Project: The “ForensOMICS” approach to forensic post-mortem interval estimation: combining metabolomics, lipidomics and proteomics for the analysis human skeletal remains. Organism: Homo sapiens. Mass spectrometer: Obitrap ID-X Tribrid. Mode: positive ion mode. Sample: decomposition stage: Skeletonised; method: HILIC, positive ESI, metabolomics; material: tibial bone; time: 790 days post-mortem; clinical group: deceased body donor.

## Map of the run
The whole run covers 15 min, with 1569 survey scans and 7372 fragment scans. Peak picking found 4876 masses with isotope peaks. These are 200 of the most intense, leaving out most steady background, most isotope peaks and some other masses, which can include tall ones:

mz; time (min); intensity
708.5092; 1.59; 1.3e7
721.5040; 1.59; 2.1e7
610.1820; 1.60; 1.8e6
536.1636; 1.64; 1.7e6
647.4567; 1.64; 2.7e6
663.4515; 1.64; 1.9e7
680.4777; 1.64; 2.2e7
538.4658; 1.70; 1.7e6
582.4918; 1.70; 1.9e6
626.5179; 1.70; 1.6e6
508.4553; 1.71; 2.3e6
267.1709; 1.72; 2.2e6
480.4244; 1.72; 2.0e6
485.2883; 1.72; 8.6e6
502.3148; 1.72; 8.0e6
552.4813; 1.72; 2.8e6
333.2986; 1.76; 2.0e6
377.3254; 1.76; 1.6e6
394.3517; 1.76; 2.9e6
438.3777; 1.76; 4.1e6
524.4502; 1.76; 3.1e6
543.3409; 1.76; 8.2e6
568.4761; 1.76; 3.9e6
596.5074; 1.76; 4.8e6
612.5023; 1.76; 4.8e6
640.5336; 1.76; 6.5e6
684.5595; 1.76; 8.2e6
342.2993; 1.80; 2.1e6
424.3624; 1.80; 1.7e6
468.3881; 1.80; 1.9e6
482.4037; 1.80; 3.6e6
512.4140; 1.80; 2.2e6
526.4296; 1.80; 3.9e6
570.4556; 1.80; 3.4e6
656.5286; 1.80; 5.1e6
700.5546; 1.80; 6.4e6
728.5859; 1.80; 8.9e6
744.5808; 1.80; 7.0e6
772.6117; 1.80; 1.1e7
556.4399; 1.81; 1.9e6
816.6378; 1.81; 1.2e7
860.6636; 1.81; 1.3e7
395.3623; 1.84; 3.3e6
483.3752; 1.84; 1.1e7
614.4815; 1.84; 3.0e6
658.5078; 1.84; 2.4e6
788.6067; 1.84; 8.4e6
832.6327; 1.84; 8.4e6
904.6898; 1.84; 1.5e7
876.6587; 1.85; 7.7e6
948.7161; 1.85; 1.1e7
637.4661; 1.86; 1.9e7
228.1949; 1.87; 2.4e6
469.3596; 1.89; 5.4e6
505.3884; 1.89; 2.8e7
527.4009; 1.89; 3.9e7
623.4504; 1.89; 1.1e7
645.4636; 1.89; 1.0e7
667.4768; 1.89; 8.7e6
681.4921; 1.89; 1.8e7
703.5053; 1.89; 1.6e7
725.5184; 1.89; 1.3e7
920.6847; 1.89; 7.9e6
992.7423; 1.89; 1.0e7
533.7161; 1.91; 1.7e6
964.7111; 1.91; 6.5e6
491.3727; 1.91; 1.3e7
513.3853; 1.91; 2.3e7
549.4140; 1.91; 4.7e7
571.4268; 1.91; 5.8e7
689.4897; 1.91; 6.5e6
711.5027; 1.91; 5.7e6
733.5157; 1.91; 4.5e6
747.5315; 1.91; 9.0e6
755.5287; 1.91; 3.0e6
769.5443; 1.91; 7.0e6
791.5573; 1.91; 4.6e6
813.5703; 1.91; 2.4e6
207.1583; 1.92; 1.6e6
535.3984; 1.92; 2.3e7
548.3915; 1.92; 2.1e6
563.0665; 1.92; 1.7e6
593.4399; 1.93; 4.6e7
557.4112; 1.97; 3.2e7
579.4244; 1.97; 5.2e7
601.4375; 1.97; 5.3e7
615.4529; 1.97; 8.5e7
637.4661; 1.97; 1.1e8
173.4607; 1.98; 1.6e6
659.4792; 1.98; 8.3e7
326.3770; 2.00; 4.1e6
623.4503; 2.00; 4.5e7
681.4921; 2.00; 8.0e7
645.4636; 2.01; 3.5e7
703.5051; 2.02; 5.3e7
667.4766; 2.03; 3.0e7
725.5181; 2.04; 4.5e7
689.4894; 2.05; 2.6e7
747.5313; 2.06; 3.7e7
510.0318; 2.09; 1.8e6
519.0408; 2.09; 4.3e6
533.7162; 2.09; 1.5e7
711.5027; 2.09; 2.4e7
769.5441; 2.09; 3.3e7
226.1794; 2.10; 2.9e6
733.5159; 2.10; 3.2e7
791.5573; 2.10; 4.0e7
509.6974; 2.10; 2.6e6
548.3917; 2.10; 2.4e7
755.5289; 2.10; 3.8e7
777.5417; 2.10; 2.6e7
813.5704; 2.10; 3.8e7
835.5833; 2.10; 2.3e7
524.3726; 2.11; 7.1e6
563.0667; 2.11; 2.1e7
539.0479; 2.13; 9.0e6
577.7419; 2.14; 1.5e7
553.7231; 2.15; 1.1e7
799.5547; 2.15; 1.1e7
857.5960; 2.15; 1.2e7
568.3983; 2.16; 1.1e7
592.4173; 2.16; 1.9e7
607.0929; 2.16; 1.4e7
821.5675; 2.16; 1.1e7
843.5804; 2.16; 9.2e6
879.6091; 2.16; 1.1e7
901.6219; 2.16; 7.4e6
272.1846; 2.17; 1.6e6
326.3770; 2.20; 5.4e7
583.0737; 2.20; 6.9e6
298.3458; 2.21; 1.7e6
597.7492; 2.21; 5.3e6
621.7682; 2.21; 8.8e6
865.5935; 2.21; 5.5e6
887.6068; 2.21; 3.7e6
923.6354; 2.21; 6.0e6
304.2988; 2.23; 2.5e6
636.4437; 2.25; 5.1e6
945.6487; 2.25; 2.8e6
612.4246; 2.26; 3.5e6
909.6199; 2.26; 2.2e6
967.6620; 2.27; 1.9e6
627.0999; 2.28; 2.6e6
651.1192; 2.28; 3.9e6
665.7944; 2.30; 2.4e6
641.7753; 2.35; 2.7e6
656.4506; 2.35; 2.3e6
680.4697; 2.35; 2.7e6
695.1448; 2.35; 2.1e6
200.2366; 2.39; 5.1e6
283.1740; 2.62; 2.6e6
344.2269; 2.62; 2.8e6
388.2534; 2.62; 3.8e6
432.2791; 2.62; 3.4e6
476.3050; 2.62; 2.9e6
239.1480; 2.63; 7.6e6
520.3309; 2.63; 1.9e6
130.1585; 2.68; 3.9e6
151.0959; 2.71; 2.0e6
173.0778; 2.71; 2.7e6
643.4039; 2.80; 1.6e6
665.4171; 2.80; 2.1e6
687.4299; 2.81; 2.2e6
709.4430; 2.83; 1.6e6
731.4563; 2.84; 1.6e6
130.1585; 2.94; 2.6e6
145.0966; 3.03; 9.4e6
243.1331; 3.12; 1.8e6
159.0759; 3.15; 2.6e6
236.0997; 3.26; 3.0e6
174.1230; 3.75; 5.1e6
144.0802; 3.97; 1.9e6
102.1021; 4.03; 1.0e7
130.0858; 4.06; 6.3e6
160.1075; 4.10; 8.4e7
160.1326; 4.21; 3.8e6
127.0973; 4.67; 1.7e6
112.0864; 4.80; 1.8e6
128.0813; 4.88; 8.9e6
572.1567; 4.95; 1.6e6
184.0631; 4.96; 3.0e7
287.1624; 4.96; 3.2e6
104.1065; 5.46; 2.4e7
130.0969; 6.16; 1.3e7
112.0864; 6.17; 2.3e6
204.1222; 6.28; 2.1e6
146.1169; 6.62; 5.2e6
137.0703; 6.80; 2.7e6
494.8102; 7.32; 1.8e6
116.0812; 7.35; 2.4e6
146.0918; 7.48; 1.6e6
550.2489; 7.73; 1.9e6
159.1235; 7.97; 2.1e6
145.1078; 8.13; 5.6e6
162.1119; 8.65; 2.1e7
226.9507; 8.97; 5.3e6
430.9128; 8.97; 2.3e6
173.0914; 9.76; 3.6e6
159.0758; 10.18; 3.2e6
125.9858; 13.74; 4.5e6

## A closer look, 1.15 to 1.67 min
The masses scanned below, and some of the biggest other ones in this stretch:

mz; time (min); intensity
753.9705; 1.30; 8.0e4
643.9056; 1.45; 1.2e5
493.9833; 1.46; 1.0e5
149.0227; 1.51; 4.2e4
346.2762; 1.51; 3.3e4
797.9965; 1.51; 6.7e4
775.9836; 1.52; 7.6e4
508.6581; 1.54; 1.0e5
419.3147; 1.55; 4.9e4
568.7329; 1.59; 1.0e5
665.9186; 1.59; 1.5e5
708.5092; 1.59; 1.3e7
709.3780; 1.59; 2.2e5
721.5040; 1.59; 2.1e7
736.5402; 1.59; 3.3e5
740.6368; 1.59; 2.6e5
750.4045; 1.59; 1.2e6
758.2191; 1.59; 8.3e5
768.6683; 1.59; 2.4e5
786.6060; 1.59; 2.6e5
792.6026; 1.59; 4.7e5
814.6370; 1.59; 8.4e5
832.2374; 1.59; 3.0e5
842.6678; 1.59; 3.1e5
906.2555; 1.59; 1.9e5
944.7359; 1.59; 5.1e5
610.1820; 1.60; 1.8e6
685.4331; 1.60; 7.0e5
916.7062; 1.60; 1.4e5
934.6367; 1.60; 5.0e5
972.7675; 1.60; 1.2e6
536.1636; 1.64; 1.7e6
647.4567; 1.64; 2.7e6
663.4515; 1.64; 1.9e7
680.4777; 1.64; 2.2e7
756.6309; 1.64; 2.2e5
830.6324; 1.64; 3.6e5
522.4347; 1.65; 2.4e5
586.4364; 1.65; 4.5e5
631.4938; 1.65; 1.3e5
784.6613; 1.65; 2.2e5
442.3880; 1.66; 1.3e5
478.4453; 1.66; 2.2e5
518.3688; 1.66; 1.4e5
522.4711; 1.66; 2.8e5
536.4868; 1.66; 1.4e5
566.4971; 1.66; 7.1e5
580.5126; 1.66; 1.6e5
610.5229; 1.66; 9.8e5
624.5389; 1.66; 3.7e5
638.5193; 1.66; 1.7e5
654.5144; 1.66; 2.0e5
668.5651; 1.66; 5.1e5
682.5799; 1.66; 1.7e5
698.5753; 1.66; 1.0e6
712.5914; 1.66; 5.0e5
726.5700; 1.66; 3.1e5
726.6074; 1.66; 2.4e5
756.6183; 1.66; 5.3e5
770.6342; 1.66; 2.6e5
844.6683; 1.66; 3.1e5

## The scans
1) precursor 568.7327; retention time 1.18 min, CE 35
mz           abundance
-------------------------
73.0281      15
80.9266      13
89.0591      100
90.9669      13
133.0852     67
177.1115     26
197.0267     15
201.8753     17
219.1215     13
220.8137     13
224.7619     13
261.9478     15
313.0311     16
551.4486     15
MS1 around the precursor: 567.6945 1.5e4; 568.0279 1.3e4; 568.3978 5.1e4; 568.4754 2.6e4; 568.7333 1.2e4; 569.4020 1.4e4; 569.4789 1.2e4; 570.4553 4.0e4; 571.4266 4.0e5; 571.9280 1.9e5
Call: No confident match or formula. The spectrum may be mixed.

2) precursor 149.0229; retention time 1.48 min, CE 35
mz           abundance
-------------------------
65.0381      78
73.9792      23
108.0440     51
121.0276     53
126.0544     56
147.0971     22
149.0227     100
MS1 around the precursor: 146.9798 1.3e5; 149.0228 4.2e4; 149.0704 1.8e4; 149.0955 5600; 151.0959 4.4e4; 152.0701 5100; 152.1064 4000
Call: Ion formula C8H5O3+; adduct and structure open.

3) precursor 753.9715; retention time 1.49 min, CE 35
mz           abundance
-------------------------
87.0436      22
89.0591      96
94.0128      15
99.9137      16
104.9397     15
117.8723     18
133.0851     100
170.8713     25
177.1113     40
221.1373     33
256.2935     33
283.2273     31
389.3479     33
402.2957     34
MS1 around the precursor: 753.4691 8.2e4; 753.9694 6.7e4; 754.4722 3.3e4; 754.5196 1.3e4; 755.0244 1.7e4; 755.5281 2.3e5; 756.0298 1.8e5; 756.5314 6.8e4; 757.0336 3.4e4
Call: No annotation. The spectrum may be mixed.

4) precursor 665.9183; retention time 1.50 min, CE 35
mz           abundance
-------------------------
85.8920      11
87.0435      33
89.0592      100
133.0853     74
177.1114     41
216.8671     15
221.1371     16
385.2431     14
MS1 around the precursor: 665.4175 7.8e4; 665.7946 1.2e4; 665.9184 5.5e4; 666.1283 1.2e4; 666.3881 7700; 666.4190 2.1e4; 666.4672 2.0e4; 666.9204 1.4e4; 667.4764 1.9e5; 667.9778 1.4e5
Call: No confident match or formula. The spectrum may be mixed.

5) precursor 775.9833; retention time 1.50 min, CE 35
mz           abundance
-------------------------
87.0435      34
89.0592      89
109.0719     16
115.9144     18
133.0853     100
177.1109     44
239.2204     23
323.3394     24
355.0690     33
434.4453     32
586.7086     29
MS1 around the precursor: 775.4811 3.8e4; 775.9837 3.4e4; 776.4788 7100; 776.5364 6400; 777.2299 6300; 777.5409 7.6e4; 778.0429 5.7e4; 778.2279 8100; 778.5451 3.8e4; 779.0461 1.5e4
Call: No annotation. The spectrum may be mixed.

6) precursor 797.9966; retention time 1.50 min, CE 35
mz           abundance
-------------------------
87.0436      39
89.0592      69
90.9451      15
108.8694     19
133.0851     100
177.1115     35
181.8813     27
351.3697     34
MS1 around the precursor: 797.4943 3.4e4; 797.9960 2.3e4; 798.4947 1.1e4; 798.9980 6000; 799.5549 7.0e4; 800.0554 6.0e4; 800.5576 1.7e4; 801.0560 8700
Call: No annotation. The spectrum may be mixed.

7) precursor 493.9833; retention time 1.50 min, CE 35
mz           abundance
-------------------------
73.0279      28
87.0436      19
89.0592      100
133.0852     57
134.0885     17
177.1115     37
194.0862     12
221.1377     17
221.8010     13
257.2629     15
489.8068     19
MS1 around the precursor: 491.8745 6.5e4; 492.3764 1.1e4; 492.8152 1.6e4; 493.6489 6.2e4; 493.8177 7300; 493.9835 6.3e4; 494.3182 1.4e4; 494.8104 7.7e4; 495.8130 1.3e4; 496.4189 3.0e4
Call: Not annotated. The spectrum may be mixed.

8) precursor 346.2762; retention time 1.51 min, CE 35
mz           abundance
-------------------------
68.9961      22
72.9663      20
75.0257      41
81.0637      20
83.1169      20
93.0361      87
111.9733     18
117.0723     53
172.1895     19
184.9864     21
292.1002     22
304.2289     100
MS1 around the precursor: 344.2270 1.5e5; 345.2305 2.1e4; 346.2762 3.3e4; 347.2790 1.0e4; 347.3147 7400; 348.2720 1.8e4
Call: Tentative formulas, best first: C19H40NO2S+ 0.13. Neutral losses: C3H6 to 304.2289.

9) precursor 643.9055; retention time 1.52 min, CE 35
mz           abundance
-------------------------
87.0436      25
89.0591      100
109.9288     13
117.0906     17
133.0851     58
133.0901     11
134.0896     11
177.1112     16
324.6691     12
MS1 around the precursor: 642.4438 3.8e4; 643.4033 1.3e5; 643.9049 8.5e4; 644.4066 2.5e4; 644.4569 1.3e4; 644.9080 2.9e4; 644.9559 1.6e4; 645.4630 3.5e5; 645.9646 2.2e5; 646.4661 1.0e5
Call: Not annotated. The spectrum may be mixed.

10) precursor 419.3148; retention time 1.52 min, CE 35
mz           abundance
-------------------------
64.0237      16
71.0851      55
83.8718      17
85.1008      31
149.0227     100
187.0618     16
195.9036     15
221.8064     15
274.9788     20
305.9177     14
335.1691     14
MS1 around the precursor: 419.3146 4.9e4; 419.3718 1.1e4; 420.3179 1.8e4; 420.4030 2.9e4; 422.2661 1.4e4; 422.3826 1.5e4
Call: Ion formula C26H43O4+; adduct and structure open. A better scan would help confirm this.
Ranked candidates for C26H42O4 [M+H]+:
Diisononyl phthalate, CC(C)CCCCCCOC(=O)c1ccccc1C(=O)OCCCCCCC(C)C 0.11
Octyl decyl phthalate, CCCCCCCCCCOC(=O)c1ccccc1C(=O)OCCCCCCCC 0.03
other 0.86

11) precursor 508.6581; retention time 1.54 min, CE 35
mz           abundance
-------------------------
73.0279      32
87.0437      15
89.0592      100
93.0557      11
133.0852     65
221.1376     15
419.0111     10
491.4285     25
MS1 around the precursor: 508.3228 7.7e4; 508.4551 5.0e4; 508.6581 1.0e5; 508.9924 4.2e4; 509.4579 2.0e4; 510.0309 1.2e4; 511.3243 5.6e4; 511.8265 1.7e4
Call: Unassigned. The spectrum may be mixed.

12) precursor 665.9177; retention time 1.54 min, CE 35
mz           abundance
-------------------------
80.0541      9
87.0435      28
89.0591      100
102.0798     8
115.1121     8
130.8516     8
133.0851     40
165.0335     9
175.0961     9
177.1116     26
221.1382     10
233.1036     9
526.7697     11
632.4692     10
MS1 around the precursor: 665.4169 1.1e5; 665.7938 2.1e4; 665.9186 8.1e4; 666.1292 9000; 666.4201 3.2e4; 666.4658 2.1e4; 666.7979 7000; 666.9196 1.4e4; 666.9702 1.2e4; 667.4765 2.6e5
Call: Not annotated. The spectrum may be mixed.

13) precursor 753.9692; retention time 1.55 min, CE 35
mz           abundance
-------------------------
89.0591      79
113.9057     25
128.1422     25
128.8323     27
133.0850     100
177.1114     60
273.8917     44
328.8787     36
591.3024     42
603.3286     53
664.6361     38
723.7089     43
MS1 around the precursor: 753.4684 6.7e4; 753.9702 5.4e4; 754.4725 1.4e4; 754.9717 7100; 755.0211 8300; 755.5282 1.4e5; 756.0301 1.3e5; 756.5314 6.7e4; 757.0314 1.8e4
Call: No confident match or formula. The spectrum may be mixed.

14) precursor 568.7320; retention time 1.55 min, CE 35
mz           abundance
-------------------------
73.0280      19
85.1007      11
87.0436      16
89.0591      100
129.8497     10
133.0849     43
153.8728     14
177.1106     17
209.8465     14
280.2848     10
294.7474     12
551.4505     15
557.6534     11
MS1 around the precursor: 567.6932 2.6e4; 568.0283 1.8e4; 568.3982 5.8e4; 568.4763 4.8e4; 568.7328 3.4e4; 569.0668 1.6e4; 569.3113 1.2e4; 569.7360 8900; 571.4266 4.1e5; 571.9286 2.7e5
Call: No annotation. The spectrum may be mixed.

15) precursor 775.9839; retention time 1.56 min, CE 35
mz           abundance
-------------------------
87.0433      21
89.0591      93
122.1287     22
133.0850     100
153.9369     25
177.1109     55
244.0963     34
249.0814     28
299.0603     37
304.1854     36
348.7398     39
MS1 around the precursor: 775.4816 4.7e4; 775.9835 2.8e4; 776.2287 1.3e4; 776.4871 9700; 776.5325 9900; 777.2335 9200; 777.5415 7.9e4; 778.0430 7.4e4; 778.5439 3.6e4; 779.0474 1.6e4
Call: Not annotated. The spectrum may be mixed.

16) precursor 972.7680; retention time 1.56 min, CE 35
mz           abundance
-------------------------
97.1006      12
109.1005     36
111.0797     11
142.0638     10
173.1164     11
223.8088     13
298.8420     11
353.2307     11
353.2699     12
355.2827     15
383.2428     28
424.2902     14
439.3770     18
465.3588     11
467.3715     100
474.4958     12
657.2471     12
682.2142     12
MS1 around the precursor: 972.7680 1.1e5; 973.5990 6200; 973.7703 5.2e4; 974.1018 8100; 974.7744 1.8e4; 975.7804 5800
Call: Best ion formula, uncertain: C55H106NO12+.

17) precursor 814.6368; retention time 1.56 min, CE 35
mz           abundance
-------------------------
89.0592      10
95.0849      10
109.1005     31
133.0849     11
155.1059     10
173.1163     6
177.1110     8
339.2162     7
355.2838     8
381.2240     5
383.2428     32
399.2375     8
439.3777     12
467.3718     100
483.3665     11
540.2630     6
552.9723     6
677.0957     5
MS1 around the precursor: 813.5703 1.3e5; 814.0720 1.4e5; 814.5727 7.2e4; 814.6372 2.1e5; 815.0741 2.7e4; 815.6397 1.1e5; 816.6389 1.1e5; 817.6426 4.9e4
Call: Unassigned. The spectrum may be mixed.

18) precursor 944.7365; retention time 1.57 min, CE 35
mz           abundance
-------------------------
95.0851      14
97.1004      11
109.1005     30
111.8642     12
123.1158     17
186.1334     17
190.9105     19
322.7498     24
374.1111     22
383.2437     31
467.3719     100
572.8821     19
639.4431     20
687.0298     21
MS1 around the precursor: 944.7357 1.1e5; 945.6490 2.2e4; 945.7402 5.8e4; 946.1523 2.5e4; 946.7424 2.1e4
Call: No confident match or formula.

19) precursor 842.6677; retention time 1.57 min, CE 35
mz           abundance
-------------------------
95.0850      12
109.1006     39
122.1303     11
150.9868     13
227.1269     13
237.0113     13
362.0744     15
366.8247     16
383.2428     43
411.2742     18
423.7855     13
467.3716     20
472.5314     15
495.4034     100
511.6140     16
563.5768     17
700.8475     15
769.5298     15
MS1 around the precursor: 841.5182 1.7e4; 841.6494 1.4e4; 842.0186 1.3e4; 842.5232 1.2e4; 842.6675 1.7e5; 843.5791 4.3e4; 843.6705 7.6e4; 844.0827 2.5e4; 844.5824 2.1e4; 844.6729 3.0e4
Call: Unassigned.

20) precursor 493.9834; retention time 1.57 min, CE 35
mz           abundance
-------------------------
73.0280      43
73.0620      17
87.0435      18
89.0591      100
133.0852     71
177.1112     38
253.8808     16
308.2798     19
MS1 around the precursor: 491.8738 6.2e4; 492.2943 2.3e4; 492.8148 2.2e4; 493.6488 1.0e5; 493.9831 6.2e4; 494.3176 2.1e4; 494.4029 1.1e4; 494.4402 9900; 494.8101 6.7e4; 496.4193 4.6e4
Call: No annotation. The spectrum may be mixed.

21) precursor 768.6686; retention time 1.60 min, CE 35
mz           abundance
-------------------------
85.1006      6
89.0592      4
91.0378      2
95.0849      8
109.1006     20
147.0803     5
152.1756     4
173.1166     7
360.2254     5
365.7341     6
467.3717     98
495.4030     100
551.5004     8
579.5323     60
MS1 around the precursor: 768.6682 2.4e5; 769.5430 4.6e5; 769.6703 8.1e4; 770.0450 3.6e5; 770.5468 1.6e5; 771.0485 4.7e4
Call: Best ion formula, uncertain: C46H90NO7+.

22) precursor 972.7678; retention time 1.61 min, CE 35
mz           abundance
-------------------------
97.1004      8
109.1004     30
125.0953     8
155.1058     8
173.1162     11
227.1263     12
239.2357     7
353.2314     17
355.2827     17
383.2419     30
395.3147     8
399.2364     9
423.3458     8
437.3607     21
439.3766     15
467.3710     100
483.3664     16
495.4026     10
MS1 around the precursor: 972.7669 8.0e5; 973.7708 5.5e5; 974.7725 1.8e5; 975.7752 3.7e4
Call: No annotation.

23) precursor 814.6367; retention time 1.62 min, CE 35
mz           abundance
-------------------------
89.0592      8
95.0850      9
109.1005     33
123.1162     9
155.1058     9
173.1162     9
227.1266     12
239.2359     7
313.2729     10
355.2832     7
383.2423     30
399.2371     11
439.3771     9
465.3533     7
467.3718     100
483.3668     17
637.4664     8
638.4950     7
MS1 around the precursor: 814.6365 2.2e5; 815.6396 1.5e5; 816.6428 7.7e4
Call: Unassigned.

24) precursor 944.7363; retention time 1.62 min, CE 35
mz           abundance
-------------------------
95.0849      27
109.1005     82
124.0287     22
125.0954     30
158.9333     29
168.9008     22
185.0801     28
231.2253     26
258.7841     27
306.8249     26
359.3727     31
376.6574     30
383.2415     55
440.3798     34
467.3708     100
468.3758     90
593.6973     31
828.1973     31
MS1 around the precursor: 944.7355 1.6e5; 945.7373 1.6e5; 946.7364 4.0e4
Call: Not annotated.

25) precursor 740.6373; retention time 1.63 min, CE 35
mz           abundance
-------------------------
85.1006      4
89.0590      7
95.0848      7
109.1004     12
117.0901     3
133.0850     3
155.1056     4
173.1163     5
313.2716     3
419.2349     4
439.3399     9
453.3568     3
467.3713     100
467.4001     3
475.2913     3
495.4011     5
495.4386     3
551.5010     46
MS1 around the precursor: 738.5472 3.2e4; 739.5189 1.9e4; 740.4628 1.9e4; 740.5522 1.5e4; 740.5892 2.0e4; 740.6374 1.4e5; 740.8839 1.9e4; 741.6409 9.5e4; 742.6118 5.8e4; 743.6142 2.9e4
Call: Assigned ions: 551.5010 C35H67O4+, 467.3713 C28H51O5+. Best ion formula, uncertain: C44H86NO7+.

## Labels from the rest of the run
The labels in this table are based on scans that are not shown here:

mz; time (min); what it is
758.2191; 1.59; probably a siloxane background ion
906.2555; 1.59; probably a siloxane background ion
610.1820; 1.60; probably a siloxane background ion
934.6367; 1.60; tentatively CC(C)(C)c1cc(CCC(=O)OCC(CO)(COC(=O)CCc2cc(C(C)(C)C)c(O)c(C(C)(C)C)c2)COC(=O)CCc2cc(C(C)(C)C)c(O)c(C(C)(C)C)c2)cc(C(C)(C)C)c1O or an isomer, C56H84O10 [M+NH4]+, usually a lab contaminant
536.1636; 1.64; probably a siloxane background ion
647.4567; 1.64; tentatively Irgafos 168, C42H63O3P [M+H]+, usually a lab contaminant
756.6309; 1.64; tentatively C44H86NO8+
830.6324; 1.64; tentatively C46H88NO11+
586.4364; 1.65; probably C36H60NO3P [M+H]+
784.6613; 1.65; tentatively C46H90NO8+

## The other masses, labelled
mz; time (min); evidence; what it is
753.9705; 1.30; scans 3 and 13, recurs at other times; unknown (perhaps background, or a peak's tail)
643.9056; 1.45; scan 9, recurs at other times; unknown (perhaps background, or a peak's tail)
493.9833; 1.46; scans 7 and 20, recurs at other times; unknown (perhaps background, or a peak's tail)
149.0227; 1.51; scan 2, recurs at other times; probably C8H5O3+ (perhaps background, or a peak's tail)
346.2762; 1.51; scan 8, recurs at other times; unknown (perhaps background, or a peak's tail)
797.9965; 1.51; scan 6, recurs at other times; unknown (perhaps background, or a peak's tail)
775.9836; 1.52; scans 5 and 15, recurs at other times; unknown (perhaps background, or a peak's tail)
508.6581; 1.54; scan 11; unknown
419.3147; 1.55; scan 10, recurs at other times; probably C26H43O4+ (perhaps background, or a peak's tail)
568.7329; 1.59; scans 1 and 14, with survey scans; probably an isotope peak of 568.3982
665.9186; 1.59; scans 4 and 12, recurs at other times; unknown (perhaps background, or a peak's tail)
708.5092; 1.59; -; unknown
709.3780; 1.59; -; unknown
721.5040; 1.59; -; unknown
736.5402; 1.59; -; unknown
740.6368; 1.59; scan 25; tentatively C44H86NO7+
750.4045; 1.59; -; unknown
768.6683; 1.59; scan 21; tentatively C46H90NO7+
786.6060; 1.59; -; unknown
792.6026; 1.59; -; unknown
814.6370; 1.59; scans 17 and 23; unknown
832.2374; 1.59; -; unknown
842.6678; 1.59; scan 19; unknown
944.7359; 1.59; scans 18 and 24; unknown
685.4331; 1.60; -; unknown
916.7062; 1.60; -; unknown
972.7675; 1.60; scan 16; tentatively C55H106NO12+
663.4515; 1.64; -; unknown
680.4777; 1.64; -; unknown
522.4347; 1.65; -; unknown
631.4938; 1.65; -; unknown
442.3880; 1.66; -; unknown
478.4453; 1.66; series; likely a PEG-type polymer or detergent, in a series with steps of C2H4O
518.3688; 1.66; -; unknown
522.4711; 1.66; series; likely a PEG-type polymer or detergent, in a series with steps of C2H4O
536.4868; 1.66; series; likely a PEG-type polymer or detergent, in a series with steps of C2H4O
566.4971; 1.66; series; likely a PEG-type polymer or detergent, in a series with steps of C2H4O
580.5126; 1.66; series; likely a PEG-type polymer or detergent, in a series with steps of C2H4O
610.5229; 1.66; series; likely a PEG-type polymer or detergent, in a series with steps of C2H4O
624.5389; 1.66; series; likely a PEG-type polymer or detergent, in a series with steps of C2H4O
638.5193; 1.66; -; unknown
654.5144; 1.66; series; likely a PEG-type polymer or detergent, in a series with steps of C2H4O
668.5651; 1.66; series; likely a PEG-type polymer or detergent, in a series with steps of C2H4O
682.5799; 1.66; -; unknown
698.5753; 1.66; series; likely a PEG-type polymer or detergent, in a series with steps of C2H4O
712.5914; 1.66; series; likely a PEG-type polymer or detergent, in a series with steps of C2H4O
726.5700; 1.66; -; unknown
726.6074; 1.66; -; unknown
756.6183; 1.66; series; likely a PEG-type polymer or detergent, in a series with steps of C2H4O
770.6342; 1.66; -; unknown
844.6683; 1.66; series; likely a PEG-type polymer or detergent, in a series with steps of C2H4O